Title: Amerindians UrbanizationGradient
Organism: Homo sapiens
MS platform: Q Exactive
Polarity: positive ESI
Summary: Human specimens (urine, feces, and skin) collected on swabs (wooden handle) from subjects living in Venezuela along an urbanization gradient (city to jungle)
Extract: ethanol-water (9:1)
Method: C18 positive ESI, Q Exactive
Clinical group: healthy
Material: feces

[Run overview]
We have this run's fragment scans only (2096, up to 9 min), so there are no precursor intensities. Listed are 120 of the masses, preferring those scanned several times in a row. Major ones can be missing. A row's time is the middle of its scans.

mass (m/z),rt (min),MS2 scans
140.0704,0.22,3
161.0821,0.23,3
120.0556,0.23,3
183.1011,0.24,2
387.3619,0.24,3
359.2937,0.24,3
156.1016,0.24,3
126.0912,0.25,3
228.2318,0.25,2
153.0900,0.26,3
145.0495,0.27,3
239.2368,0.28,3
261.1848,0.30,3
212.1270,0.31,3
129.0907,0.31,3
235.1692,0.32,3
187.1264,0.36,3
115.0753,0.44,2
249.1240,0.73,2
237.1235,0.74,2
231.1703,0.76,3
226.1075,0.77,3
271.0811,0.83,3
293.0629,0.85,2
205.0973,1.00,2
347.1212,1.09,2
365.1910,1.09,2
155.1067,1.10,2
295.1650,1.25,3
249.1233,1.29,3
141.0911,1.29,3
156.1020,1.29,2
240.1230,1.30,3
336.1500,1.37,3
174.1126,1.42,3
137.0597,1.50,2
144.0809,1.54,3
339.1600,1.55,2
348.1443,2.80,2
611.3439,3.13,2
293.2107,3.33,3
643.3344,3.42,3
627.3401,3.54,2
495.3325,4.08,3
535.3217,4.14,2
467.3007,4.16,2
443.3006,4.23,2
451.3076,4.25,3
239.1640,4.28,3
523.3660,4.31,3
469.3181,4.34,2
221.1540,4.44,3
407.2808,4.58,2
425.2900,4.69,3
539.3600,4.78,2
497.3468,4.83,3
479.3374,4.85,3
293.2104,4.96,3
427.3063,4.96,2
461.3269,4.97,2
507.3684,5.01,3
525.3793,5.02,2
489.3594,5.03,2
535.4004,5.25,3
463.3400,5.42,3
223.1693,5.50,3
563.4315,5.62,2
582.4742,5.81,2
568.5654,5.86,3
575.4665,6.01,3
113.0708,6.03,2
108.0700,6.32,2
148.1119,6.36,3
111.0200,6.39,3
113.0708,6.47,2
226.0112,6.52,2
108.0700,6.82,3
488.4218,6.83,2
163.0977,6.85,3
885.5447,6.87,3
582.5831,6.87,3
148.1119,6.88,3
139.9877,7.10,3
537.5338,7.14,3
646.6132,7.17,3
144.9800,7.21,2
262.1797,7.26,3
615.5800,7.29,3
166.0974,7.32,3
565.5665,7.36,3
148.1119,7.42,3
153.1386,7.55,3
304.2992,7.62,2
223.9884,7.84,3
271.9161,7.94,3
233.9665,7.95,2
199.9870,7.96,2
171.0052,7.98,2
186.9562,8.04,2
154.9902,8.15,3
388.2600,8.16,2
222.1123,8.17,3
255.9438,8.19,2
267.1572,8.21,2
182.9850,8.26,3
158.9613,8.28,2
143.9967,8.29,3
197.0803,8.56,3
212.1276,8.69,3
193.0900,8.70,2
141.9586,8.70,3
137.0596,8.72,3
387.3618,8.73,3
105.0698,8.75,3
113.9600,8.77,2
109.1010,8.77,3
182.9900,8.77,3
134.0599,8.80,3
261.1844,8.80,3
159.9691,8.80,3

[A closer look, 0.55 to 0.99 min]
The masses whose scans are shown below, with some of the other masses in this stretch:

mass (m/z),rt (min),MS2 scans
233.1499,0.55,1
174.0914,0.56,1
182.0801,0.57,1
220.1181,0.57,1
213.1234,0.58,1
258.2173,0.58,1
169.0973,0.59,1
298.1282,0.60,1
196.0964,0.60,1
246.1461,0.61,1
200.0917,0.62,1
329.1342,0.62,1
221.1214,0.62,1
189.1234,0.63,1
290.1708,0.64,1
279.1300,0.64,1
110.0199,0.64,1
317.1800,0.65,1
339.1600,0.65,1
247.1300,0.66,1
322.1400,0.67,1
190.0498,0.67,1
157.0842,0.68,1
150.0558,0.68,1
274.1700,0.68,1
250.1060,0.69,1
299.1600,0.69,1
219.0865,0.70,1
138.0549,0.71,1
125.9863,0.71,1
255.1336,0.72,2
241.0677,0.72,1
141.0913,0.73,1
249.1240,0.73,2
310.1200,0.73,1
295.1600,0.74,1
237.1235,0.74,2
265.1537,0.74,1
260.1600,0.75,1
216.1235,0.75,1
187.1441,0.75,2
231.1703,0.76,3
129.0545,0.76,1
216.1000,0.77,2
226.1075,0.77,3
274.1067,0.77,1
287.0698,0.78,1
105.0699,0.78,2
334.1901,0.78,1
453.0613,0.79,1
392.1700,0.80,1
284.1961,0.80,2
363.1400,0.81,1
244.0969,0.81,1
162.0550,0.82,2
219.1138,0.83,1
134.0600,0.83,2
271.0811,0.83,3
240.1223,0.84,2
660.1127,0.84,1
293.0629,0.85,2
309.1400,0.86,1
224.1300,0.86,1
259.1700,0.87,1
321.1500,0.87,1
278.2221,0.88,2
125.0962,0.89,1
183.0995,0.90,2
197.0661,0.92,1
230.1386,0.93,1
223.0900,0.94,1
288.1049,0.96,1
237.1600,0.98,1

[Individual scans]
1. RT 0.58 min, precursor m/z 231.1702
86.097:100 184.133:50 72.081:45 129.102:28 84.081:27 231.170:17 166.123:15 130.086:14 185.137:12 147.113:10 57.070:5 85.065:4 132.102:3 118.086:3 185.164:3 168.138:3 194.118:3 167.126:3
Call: Ion C11H23N2O3+, likely [M+H]+ of C11H22N2O3; structure open. Estimated probability 0.98. Class: Carboxylic acids and derivatives.
Annotated peaks: 57.070 = C4H9+ | 72.081 = C4H10N+ | 84.081 = C5H10N+ | 85.065 = C5H9O+ | 86.097 = C5H12N+ | 129.102 = C6H13N2O+ | 130.086 = C6H12NO2+ | 147.113 = C6H15N2O2+ (C5H8O lost) | 166.123 = C10H16NO+ | 184.133 = C10H18NO2+ (CH5NO lost) | 231.170 = precursor

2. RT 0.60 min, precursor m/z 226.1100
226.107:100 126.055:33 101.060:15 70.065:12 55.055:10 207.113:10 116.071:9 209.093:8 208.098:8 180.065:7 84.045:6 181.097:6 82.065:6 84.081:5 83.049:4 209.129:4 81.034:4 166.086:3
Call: Small ions: 84.081 C5H10N+, 82.065 C5H8N+, 70.065 C4H8N+, 55.055 C4H7+. Formula candidates: C8H20NO4S+ 0.21.

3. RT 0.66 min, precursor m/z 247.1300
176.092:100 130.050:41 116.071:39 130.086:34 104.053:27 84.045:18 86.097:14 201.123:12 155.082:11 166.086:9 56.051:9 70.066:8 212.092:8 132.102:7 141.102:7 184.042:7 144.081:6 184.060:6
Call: Ion C10H19N2O5+, likely [M+H]+ of C10H18N2O5; structure open. A better scan would help confirm this. Estimated probability 0.71.
Annotated peaks: 84.045 = C4H6NO+ | 86.097 = C5H12N+ | 116.071 = C5H10NO2+ | 130.050 = C5H8NO3+ | 130.086 = C6H12NO2+ | 132.102 = C6H14NO2+ | 141.102 = C7H13N2O+ | 155.082 = C7H11N2O2+ (C3H8O3 lost) | 166.086 = C9H12NO2+ | 176.092 = C7H14NO4+ (C3H5NO lost) | 184.060 = C8H10NO4+ | 201.123 = C9H17N2O3+ (CH2O2 lost) | 212.092 = C10H14NO4+ (H2O + NH3 lost)
Possible structures for C10H18N2O5 [M+H]+ (probability): gamma-glutamylvaline, CC(C)C(NC(=O)CCC(N)C(=O)O)C(=O)O 16% | 2-amino-5-[[(1S)-1-carboxybutyl]amino]-5-oxopentanoic acid, CCCC(NC(=O)CCC(N)C(=O)O)C(=O)O 3% | not listed 81%

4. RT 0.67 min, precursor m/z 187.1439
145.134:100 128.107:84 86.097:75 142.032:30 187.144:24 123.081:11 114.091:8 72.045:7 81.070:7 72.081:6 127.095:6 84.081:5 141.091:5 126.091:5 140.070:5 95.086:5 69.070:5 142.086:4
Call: Tentative: N-(5-acetamidopentyl)acetamide (C9H18N2O2, [M+H]+), CC(=O)NCCCCCNC(C)=O, or a close isomer. (Organic acids and derivatives / Carboxylic acids and derivatives).
Annotated peaks: 69.070 = C5H9+ | 72.045 = C3H6NO+ | 72.081 = C4H10N+ | 86.097 = C5H12N+ | 114.091 = C6H12NO+ (C3H7NO lost) | 126.091 = C7H12NO+ (C2H7NO lost) | 128.107 = C7H14NO+ (C2H5NO lost) | 145.134 = C7H17N2O+ (C2H2O lost) | 187.144 = precursor

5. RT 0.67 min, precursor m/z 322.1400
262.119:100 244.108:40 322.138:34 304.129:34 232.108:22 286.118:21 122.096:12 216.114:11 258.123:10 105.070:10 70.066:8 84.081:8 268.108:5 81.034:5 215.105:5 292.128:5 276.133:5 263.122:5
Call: Ion C15H20N3O5+, likely [M+H]+ of C15H19N3O5; structure open. Estimated probability 0.93.
Annotated peaks: 70.066 = C4H8N+ | 81.034 = C5H5O+ | 84.081 = C5H10N+ | 105.070 = C8H9+ | 122.096 = C8H12N+ | 216.114 = C12H14N3O+ | 232.108 = C12H14N3O2+ (C3H6O3 lost) | 244.108 = C13H14N3O2+ (C2H6O3 lost) | 258.123 = C14H16N3O2+ (CH2O2 + H2O lost) | 262.119 = C13H16N3O3+ (C2H4O2 lost) | 268.108 = C15H14N3O2+ (3 H2O lost) | 276.133 = C14H18N3O3+ (CH2O2 lost) | 286.118 = C15H16N3O3+ (2 H2O lost) | 292.128 = C14H18N3O4+ (CH2O lost) | 304.129 = C15H18N3O4+ (H2O lost) | 322.138 = precursor

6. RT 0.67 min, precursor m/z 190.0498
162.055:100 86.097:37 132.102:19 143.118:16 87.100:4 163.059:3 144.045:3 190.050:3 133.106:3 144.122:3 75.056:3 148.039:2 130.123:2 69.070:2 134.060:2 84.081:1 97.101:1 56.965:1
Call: Ion C10H8NO3+, likely [M+H]+ of C10H7NO3; structure open. Estimated probability 0.98. Class: Quinolines and derivatives.
Annotated peaks: 162.055 = C9H8NO2+ (CO lost) | 190.050 = precursor

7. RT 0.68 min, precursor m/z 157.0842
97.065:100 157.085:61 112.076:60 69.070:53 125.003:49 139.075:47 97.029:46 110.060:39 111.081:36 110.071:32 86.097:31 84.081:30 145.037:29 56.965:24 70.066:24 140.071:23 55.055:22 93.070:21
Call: Small ions: 93.070 C7H9+, 84.081 C5H10N+.

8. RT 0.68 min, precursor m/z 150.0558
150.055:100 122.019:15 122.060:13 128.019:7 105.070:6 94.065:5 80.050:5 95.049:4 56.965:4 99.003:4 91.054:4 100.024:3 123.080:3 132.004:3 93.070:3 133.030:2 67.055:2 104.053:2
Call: Losses from the precursor: NH3 to 133.030, CO to 122.060. Small ions: 94.065 C6H8N+, 91.054 C7H7+, 80.050 C5H6N+, 67.055 C5H7+.

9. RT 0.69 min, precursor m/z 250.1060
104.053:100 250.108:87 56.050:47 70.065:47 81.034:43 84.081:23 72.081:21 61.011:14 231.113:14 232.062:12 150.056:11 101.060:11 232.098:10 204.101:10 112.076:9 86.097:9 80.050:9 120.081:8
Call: Losses from the precursor: CH2O2 to 204.101. Small ions: 120.081 C8H10N+, 86.097 C5H12N+, 84.081 C5H10N+, 80.050 C5H6N+, 72.081 C4H10N+, 70.065 C4H8N+, 56.050 C3H6N+.

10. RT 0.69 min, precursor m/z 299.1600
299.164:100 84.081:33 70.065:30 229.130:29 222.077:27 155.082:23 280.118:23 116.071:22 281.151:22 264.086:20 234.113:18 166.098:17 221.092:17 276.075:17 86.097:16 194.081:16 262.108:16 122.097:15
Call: Losses from the precursor: H2O to 281.151. Formula candidates: C14H23N2O5+ 0.86. The first would be C14H22N2O5 as [M+H]+. Assuming C14H23N2O5+: assigned ions: 281.151 C14H21N2O4+, 234.113 C13H16NO3+, 222.077 C11H12NO4+, 221.092 C11H13N2O3+, 194.081 C10H12NO3+, 155.082 C7H11N2O2+, 122.097 C8H12N+, 116.071 C5H10NO2+, 86.097 C5H12N+, 84.081 C5H10N+, 70.065 C4H8N+.

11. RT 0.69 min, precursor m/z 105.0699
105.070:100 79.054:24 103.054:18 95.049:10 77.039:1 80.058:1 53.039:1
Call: The ion is C8H9+.

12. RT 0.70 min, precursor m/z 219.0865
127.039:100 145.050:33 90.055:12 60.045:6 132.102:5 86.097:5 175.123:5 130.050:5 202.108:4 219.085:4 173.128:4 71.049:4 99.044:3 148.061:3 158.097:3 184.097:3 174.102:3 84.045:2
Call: Tentative composition C9H15O6+. Estimated probability 0.76.
Annotated peaks: 127.039 = C6H7O3+ (C3H8O3 lost) | 145.050 = C6H9O4+ (C3H6O2 lost) | 219.085 = precursor

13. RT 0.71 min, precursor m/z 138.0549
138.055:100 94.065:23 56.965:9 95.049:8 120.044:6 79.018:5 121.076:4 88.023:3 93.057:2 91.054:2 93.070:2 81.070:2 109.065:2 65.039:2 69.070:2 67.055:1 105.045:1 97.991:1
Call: The ion is C7H8NO2+. Estimated probability 1.00. Class: Benzene and substituted derivatives.
Annotated peaks: 65.039 = C5H5+ (C2H3NO2 lost) | 67.055 = C5H7+ (C2HNO2 lost) | 79.018 = C5H3O+ (C2H5NO lost) | 93.057 = C6H7N+• | 94.065 = C6H8N+ (CO2 lost) | 95.049 = C6H7O+ (HNCO lost) | 120.044 = C7H6NO+ (H2O lost) | 138.055 = precursor

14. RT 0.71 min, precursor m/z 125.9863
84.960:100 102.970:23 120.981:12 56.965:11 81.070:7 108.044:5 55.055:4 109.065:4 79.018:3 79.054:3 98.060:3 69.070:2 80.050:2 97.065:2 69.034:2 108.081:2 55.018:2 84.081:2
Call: Likely calcium adduct ion: CaC3H4NO2+. Estimated probability 0.65.

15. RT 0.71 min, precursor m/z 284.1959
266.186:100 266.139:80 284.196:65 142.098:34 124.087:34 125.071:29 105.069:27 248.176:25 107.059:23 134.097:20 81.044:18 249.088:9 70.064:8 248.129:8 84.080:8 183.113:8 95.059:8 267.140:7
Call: Ion C14H26N3O3+, likely [M+H]+ of C14H25N3O3; structure open. Estimated probability 0.83.
Annotated peaks: 70.064 = C4H8N+ | 81.044 = C4H5N2+ | 84.080 = C5H10N+ | 124.087 = C6H10N3+ | 125.071 = C6H9N2O+ | 134.097 = C9H12N+ | 142.098 = C6H12N3O+ | 183.113 = C9H15N2O2+ | 248.176 = C14H22N3O+ (2 H2O lost) | 266.186 = C14H24N3O2+ (H2O lost) | 284.196 = precursor
Possible structures for C14H25N3O3 [M+H]+ (probability): O=C(CCCCCCCO)NC(CO)Cc1cnc[nH]1 (in silico) 6% | CCC(O)CCCCC(=O)NC(CO)Cc1cnc[nH]1 (in silico) 5% | not listed 89%

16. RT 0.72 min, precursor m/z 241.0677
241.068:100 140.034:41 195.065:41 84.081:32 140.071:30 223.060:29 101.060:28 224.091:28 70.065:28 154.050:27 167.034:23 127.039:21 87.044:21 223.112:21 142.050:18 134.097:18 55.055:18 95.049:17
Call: Small ions: 87.044 C4H7O2+, 55.055 C4H7+.

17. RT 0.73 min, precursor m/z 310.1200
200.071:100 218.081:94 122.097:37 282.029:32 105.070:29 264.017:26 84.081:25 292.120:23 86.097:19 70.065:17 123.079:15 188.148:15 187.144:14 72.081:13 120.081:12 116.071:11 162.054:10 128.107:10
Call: Small ions: 122.097 C8H12N+, 120.081 C8H10N+, 116.071 C5H10NO2+, 105.070 C8H9+, 86.097 C5H12N+, 84.081 C5H10N+, 72.081 C4H10N+, 70.065 C4H8N+.

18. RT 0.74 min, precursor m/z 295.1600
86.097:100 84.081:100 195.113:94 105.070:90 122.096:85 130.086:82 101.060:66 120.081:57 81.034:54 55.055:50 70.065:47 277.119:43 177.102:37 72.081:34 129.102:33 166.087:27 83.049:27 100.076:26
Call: Small ions: 122.096 C8H12N+, 120.081 C8H10N+, 86.097 C5H12N+, 84.081 C5H10N+, 72.081 C4H10N+, 70.065 C4H8N+, 55.055 C4H7+.

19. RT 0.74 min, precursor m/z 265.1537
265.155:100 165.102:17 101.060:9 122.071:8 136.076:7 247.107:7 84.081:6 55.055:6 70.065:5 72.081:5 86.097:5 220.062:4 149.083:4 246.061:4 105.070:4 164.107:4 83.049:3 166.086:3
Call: Ion C14H21N2O3+, likely [M+H]+ of C14H20N2O3; structure open. Estimated probability 0.81.
Annotated peaks: 55.055 = C4H7+ | 70.065 = C4H8N+ | 72.081 = C4H10N+ | 83.049 = C5H7O+ | 84.081 = C5H10N+ | 86.097 = C5H12N+ | 101.060 = C5H9O2+ | 105.070 = C8H9+ | 136.076 = C8H10NO+ | 149.083 = C9H11NO+• | 164.107 = C10H14NO+ | 165.102 = C9H13N2O+ | 166.086 = C9H12NO2+ (C5H9NO lost) | 265.155 = precursor

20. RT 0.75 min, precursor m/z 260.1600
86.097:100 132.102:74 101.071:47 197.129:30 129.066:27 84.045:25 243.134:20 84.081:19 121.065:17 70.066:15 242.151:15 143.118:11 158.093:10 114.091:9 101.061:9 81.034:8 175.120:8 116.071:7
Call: Ion C11H22N3O4+, likely [M+H]+ of C11H21N3O4; structure open. Estimated probability 0.95. Class: Carboxylic acids and derivatives.
Annotated peaks: 70.066 = C4H8N+ | 81.034 = C5H5O+ | 84.045 = C4H6NO+ | 84.081 = C5H10N+ | 86.097 = C5H12N+ | 101.061 = C5H9O2+ | 101.071 = C4H9N2O+ | 114.091 = C6H12NO+ | 116.071 = C5H10NO2+ | 121.065 = C8H9O+ | 129.066 = C5H9N2O2+ | 132.102 = C6H14NO2+ | 143.118 = C7H15N2O+ | 158.093 = C6H12N3O2+ | 197.129 = C10H17N2O2+ (CH5NO2 lost) | 242.151 = C11H20N3O3+ (H2O lost) | 243.134 = C11H19N2O4+ (NH3 lost)

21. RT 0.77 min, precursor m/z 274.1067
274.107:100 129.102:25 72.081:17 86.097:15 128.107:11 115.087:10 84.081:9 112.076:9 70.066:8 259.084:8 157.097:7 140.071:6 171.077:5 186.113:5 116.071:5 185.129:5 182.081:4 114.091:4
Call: Small ions: 116.071 C5H10NO2+, 115.087 C5H11N2O+, 86.097 C5H12N+, 84.081 C5H10N+, 72.081 C4H10N+, 70.066 C4H8N+.

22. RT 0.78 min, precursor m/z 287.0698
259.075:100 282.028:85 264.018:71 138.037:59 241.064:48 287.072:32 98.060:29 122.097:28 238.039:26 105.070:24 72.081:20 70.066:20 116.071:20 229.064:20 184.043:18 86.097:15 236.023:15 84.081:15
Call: The ion is C11H15N2O5S+. Estimated probability 0.93.
Annotated peaks: 70.066 = C4H8N+ | 72.081 = C4H10N+ | 84.081 = C5H10N+ | 86.097 = C5H12N+ | 98.060 = C5H8NO+ | 105.070 = C8H9+ | 116.071 = C5H10NO2+ | 122.097 = C8H12N+ | 138.037 = C7H8NS+ | 184.043 = C8H10NO2S+ | 229.064 = C9H13N2O3S+ (C2H2O2 lost) | 241.064 = C10H13N2O3S+ (CH2O2 lost) | 259.075 = C10H15N2O4S+ (CO lost) | 287.072 = precursor

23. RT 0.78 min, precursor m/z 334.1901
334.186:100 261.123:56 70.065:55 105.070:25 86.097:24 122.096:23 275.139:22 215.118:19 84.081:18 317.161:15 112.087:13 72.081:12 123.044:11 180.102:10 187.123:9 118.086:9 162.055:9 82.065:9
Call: Small ions: 122.096 C8H12N+, 118.086 C5H12NO2+, 105.070 C8H9+, 86.097 C5H12N+, 84.081 C5H10N+, 82.065 C5H8N+, 72.081 C4H10N+, 70.065 C4H8N+. Formula candidates: C15H29ClN3O3+ 0.10.

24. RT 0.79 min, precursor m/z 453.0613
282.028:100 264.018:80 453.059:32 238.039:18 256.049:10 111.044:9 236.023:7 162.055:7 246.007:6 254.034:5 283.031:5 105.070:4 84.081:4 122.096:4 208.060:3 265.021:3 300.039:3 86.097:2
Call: Formula candidates: C18H17N2O10S+ 0.12.

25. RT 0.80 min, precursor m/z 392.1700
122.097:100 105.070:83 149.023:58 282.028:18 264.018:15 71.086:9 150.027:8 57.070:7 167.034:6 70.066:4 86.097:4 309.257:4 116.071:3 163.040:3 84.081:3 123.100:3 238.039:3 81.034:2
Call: Tentative composition C20H26NO7+. Estimated probability 0.82.
Annotated peaks: 57.070 = C4H9+ | 70.066 = C4H8N+ | 71.086 = C5H11+ | 86.097 = C5H12N+ | 105.070 = C8H9+ | 122.097 = C8H12N+ | 149.023 = C8H5O3+ | 167.034 = C8H7O4+

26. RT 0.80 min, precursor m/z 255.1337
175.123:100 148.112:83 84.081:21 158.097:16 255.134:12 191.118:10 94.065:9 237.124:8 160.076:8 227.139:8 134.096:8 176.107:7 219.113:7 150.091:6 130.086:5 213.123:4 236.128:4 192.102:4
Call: [M+H]+ of C12H18N2O4; best candidate, uncertain: pyrraline, NC(CCCCn1c(C=O)ccc1CO)C(=O)O. Estimated probability 0.69. Class: Carboxylic acids and derivatives.
Annotated peaks: 84.081 = C5H10N+ | 94.065 = C6H8N+ | 130.086 = C6H12NO2+ | 134.096 = C9H12N+ | 148.112 = C10H14N+ | 150.091 = C9H12NO+ | 158.097 = C11H12N+ | 160.076 = C10H10NO+ | 175.123 = C11H15N2+ (CH4O4 lost) | 176.107 = C11H14NO+ (CH5NO3 lost) | 191.118 = C11H15N2O+ (CH2O2 + H2O lost) | 213.123 = C10H17N2O3+ (C2H2O lost) | 219.113 = C12H15N2O2+ (2 H2O lost) | 227.139 = C11H19N2O3+ (CO lost) | 237.124 = C12H17N2O3+ (H2O lost) | 255.134 = precursor
Possible structures for C12H18N2O4 [M+H]+ (probability): pyrraline, NC(CCCCn1c(C=O)ccc1CO)C(=O)O 69% | NC(CCCCc1cc(CO)[nH]c1C=O)C(=O)O 4% | not listed 27%

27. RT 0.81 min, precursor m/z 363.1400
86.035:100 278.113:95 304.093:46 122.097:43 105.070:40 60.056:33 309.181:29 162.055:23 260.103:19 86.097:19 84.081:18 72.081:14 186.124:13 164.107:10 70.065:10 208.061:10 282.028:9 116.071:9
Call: Small ions: 122.097 C8H12N+, 116.071 C5H10NO2+, 105.070 C8H9+, 86.097 C5H12N+, 84.081 C5H10N+, 72.081 C4H10N+, 70.065 C4H8N+.

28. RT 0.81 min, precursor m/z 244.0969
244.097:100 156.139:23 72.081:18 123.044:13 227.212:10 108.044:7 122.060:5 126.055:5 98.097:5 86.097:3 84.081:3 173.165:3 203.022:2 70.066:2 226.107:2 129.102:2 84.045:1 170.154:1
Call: Tentative composition C14H14NO3+. The call may need more than this one scan.

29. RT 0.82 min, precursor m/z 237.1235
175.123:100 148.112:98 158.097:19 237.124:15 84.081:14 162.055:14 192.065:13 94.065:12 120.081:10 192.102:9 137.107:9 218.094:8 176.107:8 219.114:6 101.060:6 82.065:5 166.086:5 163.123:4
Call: Appears at about the same time as scan 26, and the two masses fit one molecule, C12H18N2O4, as [M+H]+ there and [M+H-H2O]+ here. That would make the ion C12H17N2O3+.
Annotated peaks: 82.065 = C5H8N+ | 84.081 = C5H10N+ | 94.065 = C6H8N+ | 101.060 = C5H9O2+ | 120.081 = C8H10N+ | 137.107 = C8H13N2+ | 148.112 = C10H14N+ (C2H3NO3 lost) | 158.097 = C11H12N+ (CH5NO3 lost) | 162.055 = C9H8NO2+ (C3H9NO lost) | 163.123 = C10H15N2+ (C2H2O3 lost) | 166.086 = C9H12NO2+ (C3H5NO lost) | 175.123 = C11H15N2+ (CH2O3 lost) | 176.107 = C11H14NO+ (CH3NO2 lost) | 192.065 = C10H10NO3+ (C2H7N lost) | 192.102 = C11H14NO2+ (CH3NO lost) | 219.114 = C12H15N2O2+ (H2O lost) | 237.124 = precursor
Possible structures for C12H18N2O4 [M+H-H2O]+ (probability): pyrraline, NC(CCCCn1c(C=O)ccc1CO)C(=O)O 25% | not listed 75%

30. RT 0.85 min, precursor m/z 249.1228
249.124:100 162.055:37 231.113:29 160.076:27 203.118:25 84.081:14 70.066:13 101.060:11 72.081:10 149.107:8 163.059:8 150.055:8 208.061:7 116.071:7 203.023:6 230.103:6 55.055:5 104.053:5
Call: [M+H]+ of C13H16N2O3; a weak lead is CC(NCCc1c[nH]c2ccc(O)cc12)C(=O)O or something close to it. Estimated probability 0.69.
Annotated peaks: 55.055 = C4H7+ | 70.066 = C4H8N+ | 72.081 = C4H10N+ | 84.081 = C5H10N+ | 101.060 = C5H9O2+ | 116.071 = C5H10NO2+ | 149.107 = C9H13N2+ | 150.055 = C8H8NO2+ (C5H9NO lost) | 160.076 = C10H10NO+ (C3H7NO2 lost) | 162.055 = C9H8NO2+ (C4H9NO lost) | 203.118 = C12H15N2O+ (CH2O2 lost) | 231.113 = C13H15N2O2+ (H2O lost) | 249.124 = precursor
Possible structures for C13H16N2O3 [M+H]+ (probability): CC(NCCc1c[nH]c2ccc(O)cc12)C(=O)O 33% | not listed 67%

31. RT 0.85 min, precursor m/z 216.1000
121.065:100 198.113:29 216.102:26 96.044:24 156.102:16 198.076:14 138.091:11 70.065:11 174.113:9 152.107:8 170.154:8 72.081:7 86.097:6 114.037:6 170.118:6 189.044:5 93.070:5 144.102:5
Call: The ion is C11H15NNaO2+. Another ion of the same compound would help confirm this. Estimated probability 0.95.
Annotated peaks: 70.065 = C4H8N+ | 72.081 = C4H10N+ | 86.097 = C5H12N+ | 93.070 = C7H9+ | 96.044 = C5H6NO+ | 121.065 = C8H9O+ (C3H6NNaO lost) | 138.091 = C8H12NO+ (C3H3NaO lost) | 144.102 = C7H14NO2+ (C4HNa lost) | 152.107 = C9H14NO+ (C2HNaO lost) | 156.102 = C8H14NO2+ (C3HNa lost)

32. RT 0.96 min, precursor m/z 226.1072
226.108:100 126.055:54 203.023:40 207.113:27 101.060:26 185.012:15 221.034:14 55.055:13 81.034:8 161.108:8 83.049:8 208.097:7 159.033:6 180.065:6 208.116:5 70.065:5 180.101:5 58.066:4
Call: Ion C11H16NO4+, likely [M+H]+ of C11H15NO4; structure open. Estimated probability 0.82.
Annotated peaks: 55.055 = C4H7+ | 58.066 = C3H8N+ | 70.065 = C4H8N+ | 81.034 = C5H5O+ | 83.049 = C5H7O+ | 101.060 = C5H9O2+ | 126.055 = C6H8NO2+ | 180.065 = C9H10NO3+ (C2H6O lost) | 180.101 = C10H14NO2+ (CH2O2 lost) | 208.097 = C11H14NO3+ (H2O lost) | 226.108 = precursor
Possible structures for C11H15NO4 [M+H]+ (probability): 5-(3-hydroxy-2-methyl-4-oxo-1-pyridinyl)pentanoic acid, Cc1c(O)c(=O)ccn1CCCCC(=O)O 13% | Cc1c(O)c(=O)ccn1C1CCC(CO)O1 4% | Cc1cn(C2CCC(CO)O2)c(=O)cc1O 4% | not listed 79%

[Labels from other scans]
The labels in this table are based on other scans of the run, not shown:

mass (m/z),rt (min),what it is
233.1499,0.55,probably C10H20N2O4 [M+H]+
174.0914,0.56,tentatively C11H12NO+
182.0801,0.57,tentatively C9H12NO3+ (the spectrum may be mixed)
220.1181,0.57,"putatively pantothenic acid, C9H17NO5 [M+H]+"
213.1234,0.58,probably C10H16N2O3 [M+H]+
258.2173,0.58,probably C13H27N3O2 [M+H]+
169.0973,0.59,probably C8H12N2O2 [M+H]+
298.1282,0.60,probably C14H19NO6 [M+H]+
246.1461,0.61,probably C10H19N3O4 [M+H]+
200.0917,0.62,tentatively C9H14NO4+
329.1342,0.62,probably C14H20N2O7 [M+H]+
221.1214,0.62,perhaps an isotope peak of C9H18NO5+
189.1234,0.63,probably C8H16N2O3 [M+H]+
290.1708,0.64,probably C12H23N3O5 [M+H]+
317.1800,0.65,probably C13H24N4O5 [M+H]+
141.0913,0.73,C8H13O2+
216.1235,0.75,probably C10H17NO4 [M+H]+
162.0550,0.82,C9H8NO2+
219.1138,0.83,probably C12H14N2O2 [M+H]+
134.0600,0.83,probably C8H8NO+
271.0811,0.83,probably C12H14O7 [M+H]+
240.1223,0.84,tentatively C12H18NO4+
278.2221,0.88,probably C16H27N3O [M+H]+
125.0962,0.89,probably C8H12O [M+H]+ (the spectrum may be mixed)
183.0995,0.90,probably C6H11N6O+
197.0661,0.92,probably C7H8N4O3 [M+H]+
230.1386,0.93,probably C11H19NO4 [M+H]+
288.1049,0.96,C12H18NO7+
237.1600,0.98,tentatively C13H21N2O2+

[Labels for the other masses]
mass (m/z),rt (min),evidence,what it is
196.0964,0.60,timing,probably [M+H-NH3]+ of the molecule that gives 213.1234 (C10H16N2O3)
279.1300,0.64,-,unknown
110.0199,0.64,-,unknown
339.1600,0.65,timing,probably [M+Na]+ of the molecule that gives 317.1800 (C13H24N4O5)
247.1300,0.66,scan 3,probably C10H18N2O5 [M+H]+
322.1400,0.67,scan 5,probably C15H19N3O5 [M+H]+
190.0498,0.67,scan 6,probably C10H7NO3 [M+H]+
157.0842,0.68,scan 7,unknown
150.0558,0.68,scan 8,unknown
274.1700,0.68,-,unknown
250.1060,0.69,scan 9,unknown
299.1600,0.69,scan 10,unknown
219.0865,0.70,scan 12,tentatively C9H15O6+
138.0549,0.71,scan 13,C7H8NO2+
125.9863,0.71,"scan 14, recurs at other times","probably a calcium adduct ion (perhaps background, or a peak's tail)"
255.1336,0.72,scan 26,"tentatively pyrraline, C12H18N2O4 [M+H]+"
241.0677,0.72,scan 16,unknown
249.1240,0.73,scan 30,"tentatively CC(NCCc1c[nH]c2ccc(O)cc12)C(=O)O or an isomer, C13H16N2O3 [M+H]+"
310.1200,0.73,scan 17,unknown
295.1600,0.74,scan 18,unknown
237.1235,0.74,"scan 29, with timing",probably [M+H-H2O]+ of the molecule that gives 255.1336 (tentatively pyrraline)
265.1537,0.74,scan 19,probably C14H20N2O3 [M+H]+
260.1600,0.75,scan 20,probably C11H21N3O4 [M+H]+
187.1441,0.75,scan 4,"tentatively N-(5-acetamidopentyl)acetamide or an isomer, C9H18N2O2 [M+H]+"
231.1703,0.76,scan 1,probably C11H22N2O3 [M+H]+
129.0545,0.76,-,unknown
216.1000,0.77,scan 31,probably C11H15NNaO2+
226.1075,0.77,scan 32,probably C11H15NO4 [M+H]+
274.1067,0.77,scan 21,unknown
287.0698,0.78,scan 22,C11H15N2O5S+
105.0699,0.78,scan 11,probably C8H9+
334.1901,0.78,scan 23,unknown
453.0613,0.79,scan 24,unknown
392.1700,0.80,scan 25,tentatively C20H26NO7+
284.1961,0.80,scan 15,probably C14H25N3O3 [M+H]+
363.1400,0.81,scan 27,unknown
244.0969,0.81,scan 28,tentatively C14H14NO3+
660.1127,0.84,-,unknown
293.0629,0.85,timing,probably [M+Na]+ of the molecule that gives 271.0811 (C12H14O7)
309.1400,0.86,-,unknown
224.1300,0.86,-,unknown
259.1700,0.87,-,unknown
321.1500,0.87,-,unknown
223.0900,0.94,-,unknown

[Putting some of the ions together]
- At 0.58 min, 2 masses probably come from one molecule, C10H16N2O3: 213.1234 [M+H]+ and 196.0964 [M+H-NH3]+.
- At 0.65 min, 2 masses probably come from one molecule, C13H24N4O5: 317.1800 [M+H]+ and 339.1600 [M+Na]+.
- At 0.72 min, 2 masses probably come from one molecule, tentatively pyrraline (C12H18N2O4): 255.1336 [M+H]+ and 237.1235 [M+H-H2O]+.
- At 0.83 min, 2 masses probably come from one molecule, C12H14O7: 271.0811 [M+H]+ and 293.0629 [M+Na]+.